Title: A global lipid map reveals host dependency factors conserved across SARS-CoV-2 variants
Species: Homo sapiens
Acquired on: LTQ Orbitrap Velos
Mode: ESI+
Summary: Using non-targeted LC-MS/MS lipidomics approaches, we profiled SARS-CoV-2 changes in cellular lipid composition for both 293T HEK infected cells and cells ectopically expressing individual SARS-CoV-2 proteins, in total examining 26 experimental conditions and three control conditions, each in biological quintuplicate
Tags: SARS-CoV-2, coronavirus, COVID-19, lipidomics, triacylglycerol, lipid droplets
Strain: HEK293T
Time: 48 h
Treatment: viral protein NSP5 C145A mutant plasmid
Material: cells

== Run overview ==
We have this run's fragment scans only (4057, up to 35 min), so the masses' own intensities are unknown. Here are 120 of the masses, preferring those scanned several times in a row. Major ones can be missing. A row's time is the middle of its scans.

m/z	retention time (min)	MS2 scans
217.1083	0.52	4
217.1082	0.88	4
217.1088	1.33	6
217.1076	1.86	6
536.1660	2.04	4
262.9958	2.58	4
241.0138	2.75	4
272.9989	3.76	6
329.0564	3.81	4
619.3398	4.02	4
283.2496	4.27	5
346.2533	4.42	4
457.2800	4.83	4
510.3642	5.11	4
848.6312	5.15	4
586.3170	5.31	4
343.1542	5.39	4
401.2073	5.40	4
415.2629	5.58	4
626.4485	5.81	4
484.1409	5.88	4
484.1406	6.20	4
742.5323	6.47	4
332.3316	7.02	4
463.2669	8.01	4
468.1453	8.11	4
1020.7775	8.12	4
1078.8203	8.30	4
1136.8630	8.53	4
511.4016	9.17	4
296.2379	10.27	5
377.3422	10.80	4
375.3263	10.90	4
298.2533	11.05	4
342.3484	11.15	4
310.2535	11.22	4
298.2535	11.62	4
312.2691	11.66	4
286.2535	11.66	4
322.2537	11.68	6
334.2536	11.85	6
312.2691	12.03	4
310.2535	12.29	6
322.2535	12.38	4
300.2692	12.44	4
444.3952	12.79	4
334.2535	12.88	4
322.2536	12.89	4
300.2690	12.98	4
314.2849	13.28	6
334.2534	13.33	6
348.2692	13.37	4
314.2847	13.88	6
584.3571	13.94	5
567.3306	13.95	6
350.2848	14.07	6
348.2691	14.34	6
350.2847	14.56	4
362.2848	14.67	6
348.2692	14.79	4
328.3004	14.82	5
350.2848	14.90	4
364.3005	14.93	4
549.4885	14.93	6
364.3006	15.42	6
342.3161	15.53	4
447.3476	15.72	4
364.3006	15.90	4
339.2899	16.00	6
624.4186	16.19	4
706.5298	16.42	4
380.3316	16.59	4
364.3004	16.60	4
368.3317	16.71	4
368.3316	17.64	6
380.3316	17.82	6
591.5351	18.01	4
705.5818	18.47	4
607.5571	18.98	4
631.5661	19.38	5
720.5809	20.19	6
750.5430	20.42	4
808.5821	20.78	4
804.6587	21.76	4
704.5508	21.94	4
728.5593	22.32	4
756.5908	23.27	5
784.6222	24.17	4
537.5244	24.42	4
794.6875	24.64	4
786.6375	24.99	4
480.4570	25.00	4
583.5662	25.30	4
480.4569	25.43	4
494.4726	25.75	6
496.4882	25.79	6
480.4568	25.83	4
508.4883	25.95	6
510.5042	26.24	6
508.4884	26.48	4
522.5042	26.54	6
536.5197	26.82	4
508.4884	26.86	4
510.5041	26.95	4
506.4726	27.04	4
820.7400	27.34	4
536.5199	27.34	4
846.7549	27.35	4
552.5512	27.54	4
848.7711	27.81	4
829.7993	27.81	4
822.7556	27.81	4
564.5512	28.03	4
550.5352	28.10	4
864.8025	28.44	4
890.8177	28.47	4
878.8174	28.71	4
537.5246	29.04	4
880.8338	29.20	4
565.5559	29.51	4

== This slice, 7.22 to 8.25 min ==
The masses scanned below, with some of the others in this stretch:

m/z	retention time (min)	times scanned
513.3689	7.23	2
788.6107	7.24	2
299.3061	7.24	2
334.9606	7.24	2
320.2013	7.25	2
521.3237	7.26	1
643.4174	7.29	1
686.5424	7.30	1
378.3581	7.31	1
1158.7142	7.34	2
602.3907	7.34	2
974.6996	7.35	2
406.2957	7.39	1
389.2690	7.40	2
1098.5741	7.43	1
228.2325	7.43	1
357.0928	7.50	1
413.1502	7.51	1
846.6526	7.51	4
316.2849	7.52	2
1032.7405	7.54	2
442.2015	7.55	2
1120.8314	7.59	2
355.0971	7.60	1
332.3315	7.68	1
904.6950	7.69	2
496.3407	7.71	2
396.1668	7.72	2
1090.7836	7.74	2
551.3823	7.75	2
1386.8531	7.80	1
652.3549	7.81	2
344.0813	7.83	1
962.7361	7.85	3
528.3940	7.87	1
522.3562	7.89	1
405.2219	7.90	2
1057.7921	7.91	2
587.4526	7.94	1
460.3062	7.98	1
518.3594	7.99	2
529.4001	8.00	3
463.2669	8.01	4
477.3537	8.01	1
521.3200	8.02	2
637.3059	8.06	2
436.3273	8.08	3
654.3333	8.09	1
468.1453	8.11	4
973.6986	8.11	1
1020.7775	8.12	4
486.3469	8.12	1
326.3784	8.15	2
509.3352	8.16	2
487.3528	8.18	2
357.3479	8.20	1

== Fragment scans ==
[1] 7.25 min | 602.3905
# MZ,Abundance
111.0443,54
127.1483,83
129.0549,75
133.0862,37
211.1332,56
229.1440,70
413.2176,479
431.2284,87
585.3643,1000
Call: Level 4: C31H52O10 | [M+NH4]+.
Peak assignments:
111.0443 C6H7O2+
127.1483 C9H19+
129.0549 C6H9O3+
211.1332 C12H19O3+
229.1440 C12H21O4+
413.2176 C21H33O8+
431.2284 C21H35O9+
585.3643 C31H53O10+

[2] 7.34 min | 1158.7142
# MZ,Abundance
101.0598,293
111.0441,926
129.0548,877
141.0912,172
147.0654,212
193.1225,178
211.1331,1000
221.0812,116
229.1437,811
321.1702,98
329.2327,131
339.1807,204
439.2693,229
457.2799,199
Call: Ion formula probably C60H104NO20+.
Peak assignments:
101.0598 C5H9O2+
111.0441 C6H7O2+
129.0548 C6H9O3+
141.0912 C8H13O2+
147.0654 C6H11O4+
193.1225 C12H17O2+
211.1331 C12H19O3+
221.0812 C12H13O4+
229.1437 C12H21O4+
321.1702 C18H25O5+
329.2327 C18H33O5+
339.1807 C18H27O6+
439.2693 C24H39O7+
457.2799 C24H41O8+

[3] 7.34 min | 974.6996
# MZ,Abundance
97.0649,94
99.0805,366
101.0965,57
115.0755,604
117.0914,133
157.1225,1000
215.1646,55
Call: Low-mass fragments fit 157.1225 C9H17O2+, 117.0914 C6H13O2+, 115.0755 C6H11O2+, 101.0965 C6H13O+, 99.0805 C6H11O+, 97.0649 C6H9O+. Formula: undetermined. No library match.

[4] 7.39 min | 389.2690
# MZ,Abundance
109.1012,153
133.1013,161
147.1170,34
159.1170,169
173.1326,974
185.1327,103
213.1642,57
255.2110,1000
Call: Composition C24H37O4+; not identified further. Class: Prenol lipids.
Peak assignments:
109.1012 C8H13+
133.1013 C10H13+
159.1170 C12H15+
173.1326 C13H17+
185.1327 C14H17+
213.1642 C16H21+
255.2110 C19H27+

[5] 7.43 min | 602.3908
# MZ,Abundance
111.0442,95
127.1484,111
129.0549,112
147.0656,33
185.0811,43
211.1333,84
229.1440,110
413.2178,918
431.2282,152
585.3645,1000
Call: Precursor loses NH3 to 585.3645. Formula candidates: C31H56NO10+ 0.79; C32H60NO5S2+ 0.08. The first would be C31H52O10 as [M+NH4]+. Under C31H56NO10+: peaks explained: 585.3645 C31H53O10+, 431.2282 C21H35O9+, 413.2178 C21H33O8+, 229.1440 C12H21O4+, 211.1333 C12H19O3+, 185.0811 C9H13O4+, 129.0549 C6H9O3+, 127.1484 C9H19+, 111.0442 C6H7O2+. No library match.

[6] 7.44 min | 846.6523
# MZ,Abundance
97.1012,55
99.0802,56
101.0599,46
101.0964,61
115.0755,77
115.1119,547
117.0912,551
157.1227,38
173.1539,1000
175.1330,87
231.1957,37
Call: C43H92NO14+; most likely C43H88O14 as [M+NH4]+. No structure assigned. Class: Organooxygen compounds.
Peak assignments:
97.1012 C7H13+
99.0802 C6H11O+
101.0599 C5H9O2+
101.0964 C6H13O+
115.0755 C6H11O2+
115.1119 C7H15O+
117.0912 C6H13O2+
173.1539 C10H21O2+
175.1330 C9H19O3+
Candidates for C43H88O14 [M+NH4]+, with the chance of each:
CCCCOCC(C)OCC(C)OCC(C)OCC(C)OCC(C)OCC(C)OCC(C)OCC(C)OCC(C)OCC(C)OCC(C)OCC(C)OCC(C)O (in silico) (0.17)
CCCCOC(C)COC(C)COC(C)COC(C)COC(C)COC(C)COC(C)COC(C)COC(C)COC(C)COC(C)COC(C)COC(C)CO (0.09)
not listed (0.74)

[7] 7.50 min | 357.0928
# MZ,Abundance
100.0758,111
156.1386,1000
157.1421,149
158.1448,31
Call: Low-mass fragments fit 156.1386 C9H18NO+, 100.0758 C5H10NO+. Formula: undetermined. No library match.

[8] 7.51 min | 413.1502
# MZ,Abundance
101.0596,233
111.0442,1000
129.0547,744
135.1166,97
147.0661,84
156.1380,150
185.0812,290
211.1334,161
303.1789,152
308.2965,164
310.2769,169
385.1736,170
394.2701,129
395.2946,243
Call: Low-mass fragments fit 135.1166 C10H15+, 129.0547 C6H9O3+, 111.0442 C6H7O2+, 101.0596 C5H9O2+. Formula candidates: C25H21N2O4+ 0.22. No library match.

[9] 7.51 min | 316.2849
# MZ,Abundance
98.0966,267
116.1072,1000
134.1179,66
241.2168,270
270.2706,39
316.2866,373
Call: C18H38NO3+; most likely C18H37NO3 as [M+H]+. No structure assigned. Class: Fatty Acyls.
Peak assignments:
98.0966 C6H12N+
116.1072 C6H14NO+
134.1179 C6H16NO2+
241.2168 C15H29O2+
316.2866 precursor
Candidates for C18H37NO3 [M+H]+, with the chance of each:
N,N-bis(2-hydroxypropyl)dodecanamide, CCCCCCCCCCCC(=O)N(CC(C)O)CC(C)O (0.24)
not listed (0.76)

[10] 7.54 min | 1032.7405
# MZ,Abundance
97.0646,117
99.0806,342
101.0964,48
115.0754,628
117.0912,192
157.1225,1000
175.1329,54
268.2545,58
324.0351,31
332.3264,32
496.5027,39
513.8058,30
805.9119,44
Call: Low-mass fragments fit 157.1225 C9H17O2+, 117.0912 C6H13O2+, 115.0754 C6H11O2+, 99.0806 C6H11O+. Formula: undetermined. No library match.

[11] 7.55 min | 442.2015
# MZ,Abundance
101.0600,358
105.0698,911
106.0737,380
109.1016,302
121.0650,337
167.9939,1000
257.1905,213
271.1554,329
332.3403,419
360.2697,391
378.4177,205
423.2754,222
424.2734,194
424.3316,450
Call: Low-mass fragments fit 121.0650 C8H9O+, 109.1016 C8H13+, 105.0698 C8H9+, 101.0600 C5H9O2+. Formula: undetermined. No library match.

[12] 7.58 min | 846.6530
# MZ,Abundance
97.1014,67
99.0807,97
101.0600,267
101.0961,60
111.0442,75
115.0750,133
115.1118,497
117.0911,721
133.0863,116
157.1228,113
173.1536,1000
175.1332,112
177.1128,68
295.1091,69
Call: C43H92NO14+; most likely C43H88O14 as [M+NH4]+. No structure assigned. Class: Organooxygen compounds.
Peak assignments:
97.1014 C7H13+
99.0807 C6H11O+
101.0600 C5H9O2+
101.0961 C6H13O+
111.0442 C6H7O2+
115.0750 C6H11O2+
115.1118 C7H15O+
117.0911 C6H13O2+
133.0863 C6H13O3+
157.1228 C9H17O2+
173.1536 C10H21O2+
175.1332 C9H19O3+
177.1128 C8H17O4+
Candidates for C43H88O14 [M+NH4]+, with the chance of each:
CCCCOCC(C)OCC(C)OCC(C)OCC(C)OCC(C)OCC(C)OCC(C)OCC(C)OCC(C)OCC(C)OCC(C)OCC(C)OCC(C)O (in silico) (0.17)
CCCCOC(C)COC(C)COC(C)COC(C)COC(C)COC(C)COC(C)COC(C)COC(C)COC(C)COC(C)COC(C)COC(C)CO (0.09)
not listed (0.74)

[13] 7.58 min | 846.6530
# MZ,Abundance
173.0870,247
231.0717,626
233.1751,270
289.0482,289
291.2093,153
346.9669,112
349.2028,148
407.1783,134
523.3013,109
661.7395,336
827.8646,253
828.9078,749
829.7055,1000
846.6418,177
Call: Ion formula probably C43H92NO14+. A better scan would help confirm this. Much of the strong signal is not assigned to this ion.

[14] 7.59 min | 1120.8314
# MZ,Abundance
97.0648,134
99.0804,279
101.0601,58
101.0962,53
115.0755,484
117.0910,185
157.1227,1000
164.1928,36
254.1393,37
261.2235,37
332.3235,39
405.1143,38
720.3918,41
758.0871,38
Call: Low-mass fragments fit 157.1227 C9H17O2+, 117.0910 C6H13O2+, 115.0755 C6H11O2+, 101.0962 C6H13O+, 101.0601 C5H9O2+, 99.0804 C6H11O+, 97.0648 C6H9O+. Formula: undetermined. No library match.

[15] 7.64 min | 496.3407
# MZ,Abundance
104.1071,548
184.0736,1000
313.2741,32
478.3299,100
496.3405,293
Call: Level 3: LPC 16:0 | C24H50NO7P | [M+H]+. The spectrum gives chain length, not branching or attachment site.
Peak assignments:
104.1071 C5H14NO+
184.0736 C5H15NO4P+
478.3299 C24H49NO6P+
496.3405 precursor

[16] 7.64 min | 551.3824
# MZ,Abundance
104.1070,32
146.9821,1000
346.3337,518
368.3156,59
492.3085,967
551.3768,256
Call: Ion formula probably C32H52N2NaO4+. This ion alone may not settle the call.
Peak assignments:
492.3085 C29H43NNaO4+
551.3768 precursor

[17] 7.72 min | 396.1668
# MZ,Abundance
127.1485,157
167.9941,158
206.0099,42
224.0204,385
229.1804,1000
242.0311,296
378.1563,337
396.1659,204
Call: C20H30NO3S2+; most likely C20H29NO3S2 as [M+H]+. No structure assigned. Class: Benzothiazoles.
Peak assignments:
127.1485 C9H19+
167.9941 C7H6NS2+
206.0099 C10H8NS2+
224.0204 C10H10NOS2+
229.1804 C13H25O3+
242.0311 C10H12NO2S2+
378.1563 C20H28NO2S2+
396.1659 precursor
Candidates for C20H29NO3S2 [M+H]+, with the chance of each:
CCCCCCCCCC(=O)OCC(O)CSc1nc2ccccc2s1 (in silico) (0.19)
not listed (0.81)

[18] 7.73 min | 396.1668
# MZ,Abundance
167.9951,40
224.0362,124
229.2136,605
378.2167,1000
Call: Composition C20H30NO3S2+; not identified further. A better scan would help confirm this. Much of the strong signal is not assigned to this ion.

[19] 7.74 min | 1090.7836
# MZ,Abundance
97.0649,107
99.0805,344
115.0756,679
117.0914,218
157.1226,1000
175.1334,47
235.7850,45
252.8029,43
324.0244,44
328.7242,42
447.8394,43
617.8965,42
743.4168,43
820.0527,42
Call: Low-mass fragments fit 157.1226 C9H17O2+, 117.0914 C6H13O2+, 115.0756 C6H11O2+, 99.0805 C6H11O+, 97.0649 C6H9O+. Formula: undetermined. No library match.

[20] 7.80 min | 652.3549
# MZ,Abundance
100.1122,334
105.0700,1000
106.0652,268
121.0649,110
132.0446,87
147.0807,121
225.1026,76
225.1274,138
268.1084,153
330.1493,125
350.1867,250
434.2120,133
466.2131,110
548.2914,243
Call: Low-mass fragments fit 121.0649 C8H9O+, 106.0652 C7H8N+, 105.0700 C8H9+, 100.1122 C6H14N+. Formula: undetermined. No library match.

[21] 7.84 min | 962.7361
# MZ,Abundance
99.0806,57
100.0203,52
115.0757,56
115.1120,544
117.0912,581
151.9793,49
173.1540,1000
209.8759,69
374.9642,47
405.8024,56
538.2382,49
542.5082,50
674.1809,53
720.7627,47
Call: Low-mass fragments fit 173.1540 C10H21O2+, 117.0912 C6H13O2+, 115.1120 C7H15O+, 115.0757 C6H11O2+, 99.0806 C6H11O+. Formula: undetermined. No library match.

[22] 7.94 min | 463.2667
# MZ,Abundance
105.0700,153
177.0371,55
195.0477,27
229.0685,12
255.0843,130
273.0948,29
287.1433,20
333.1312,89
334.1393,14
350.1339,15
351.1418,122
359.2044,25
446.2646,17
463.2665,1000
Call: Ion formula probably C24H40NaO7+.
Peak assignments:
105.0700 C8H9+
177.0371 C4H10NaO6+
229.0685 C8H14NaO6+
255.0843 C10H16NaO6+
273.0948 C10H18NaO7+
333.1312 C16H22NaO6+
351.1418 C16H24NaO7+
359.2044 C16H32NaO7+
446.2646 C24H39NaO6+•
463.2665 precursor

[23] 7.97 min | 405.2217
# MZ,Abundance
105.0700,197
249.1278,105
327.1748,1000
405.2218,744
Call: Ion formula probably C30H29O+.
Peak assignments:
105.0700 C8H9+
249.1278 C18H17O+
327.1748 C24H23O+
405.2218 precursor

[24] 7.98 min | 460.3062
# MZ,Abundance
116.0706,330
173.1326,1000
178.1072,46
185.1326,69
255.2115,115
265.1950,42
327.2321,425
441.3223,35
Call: C27H42NO5+; most likely C27H41NO5 as [M+H]+. No structure assigned. Class: Prenol lipids.
Peak assignments:
116.0706 C5H10NO2+
173.1326 C13H17+
178.1072 C7H16NO4+
185.1326 C14H17+
255.2115 C19H27+
265.1950 C20H25+
327.2321 C22H31O2+

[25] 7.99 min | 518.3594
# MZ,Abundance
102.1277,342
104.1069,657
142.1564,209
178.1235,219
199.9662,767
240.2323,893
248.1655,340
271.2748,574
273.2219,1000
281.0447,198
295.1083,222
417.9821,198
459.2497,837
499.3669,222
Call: Low-mass fragments fit 104.1069 C5H14NO+, 102.1277 C6H16N+. Commonly read as 104.1069 (choline), though other structures fit. Formula: undetermined. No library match.

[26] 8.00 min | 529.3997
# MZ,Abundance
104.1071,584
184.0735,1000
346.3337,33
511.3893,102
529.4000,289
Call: Precursor loses H2O to 511.3893. Formula candidates: C32H53N2O4+ 0.82; C25H58N2O7P+ 0.18. The first would be C32H52N2O4 as [M+H]+. Under C32H53N2O4+: assigned ions: 511.3893 C32H51N2O3+, 104.1071 C5H14NO+. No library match.

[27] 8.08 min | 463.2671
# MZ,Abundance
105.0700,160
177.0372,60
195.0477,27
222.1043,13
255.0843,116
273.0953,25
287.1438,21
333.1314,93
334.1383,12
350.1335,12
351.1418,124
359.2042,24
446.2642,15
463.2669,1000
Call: Ion formula probably C24H40NaO7+.
Peak assignments:
105.0700 C8H9+
177.0372 C4H10NaO6+
255.0843 C10H16NaO6+
273.0953 C10H18NaO7+
333.1314 C16H22NaO6+
351.1418 C16H24NaO7+
359.2042 C16H32NaO7+
463.2669 precursor

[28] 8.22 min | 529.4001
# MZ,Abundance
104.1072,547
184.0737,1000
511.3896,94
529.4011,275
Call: Low-mass fragments fit 104.1072 C5H14NO+. Commonly read as 104.1072 (choline), though other structures fit. Formula candidates: C25H58N2O7P+ 0.16. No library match.

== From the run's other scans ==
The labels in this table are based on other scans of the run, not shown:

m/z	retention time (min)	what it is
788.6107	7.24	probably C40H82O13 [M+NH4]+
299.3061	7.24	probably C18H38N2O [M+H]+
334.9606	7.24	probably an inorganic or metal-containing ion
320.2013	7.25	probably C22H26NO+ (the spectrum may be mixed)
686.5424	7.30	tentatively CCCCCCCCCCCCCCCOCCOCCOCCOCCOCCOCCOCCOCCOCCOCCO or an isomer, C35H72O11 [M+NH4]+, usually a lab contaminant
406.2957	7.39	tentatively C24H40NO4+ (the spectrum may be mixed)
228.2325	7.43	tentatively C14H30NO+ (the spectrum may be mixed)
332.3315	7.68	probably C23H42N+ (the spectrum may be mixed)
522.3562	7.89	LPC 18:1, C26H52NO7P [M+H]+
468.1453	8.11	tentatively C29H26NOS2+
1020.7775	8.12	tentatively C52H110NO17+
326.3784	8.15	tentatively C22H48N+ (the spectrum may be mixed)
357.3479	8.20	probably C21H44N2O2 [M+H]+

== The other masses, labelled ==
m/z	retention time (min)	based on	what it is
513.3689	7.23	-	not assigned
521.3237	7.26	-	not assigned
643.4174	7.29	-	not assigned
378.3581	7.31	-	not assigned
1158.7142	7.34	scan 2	tentatively C60H104NO20+
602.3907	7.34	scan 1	probably C31H52O10 [M+NH4]+
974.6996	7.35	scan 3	not assigned
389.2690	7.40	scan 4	C24H37O4+
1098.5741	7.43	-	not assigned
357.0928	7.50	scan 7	not assigned
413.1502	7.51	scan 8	not assigned
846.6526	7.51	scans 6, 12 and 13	probably C43H88O14 [M+NH4]+
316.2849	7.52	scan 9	probably C18H37NO3 [M+H]+
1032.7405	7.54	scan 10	not assigned
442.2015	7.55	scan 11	not assigned
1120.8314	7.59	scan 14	not assigned
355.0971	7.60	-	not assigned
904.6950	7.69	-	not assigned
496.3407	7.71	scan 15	LPC 16:0, C24H50NO7P [M+H]+
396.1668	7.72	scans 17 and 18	probably C20H29NO3S2 [M+H]+
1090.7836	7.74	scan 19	not assigned
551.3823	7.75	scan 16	tentatively C32H52N2NaO4+
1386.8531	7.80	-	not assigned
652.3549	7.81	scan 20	not assigned
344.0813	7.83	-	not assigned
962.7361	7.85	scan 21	not assigned
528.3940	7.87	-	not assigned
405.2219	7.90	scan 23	tentatively C30H29O+
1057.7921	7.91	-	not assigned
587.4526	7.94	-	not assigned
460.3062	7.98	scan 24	probably C27H41NO5 [M+H]+
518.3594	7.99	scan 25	not assigned
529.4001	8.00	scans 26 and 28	not assigned
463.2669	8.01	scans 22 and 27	tentatively C24H40NaO7+
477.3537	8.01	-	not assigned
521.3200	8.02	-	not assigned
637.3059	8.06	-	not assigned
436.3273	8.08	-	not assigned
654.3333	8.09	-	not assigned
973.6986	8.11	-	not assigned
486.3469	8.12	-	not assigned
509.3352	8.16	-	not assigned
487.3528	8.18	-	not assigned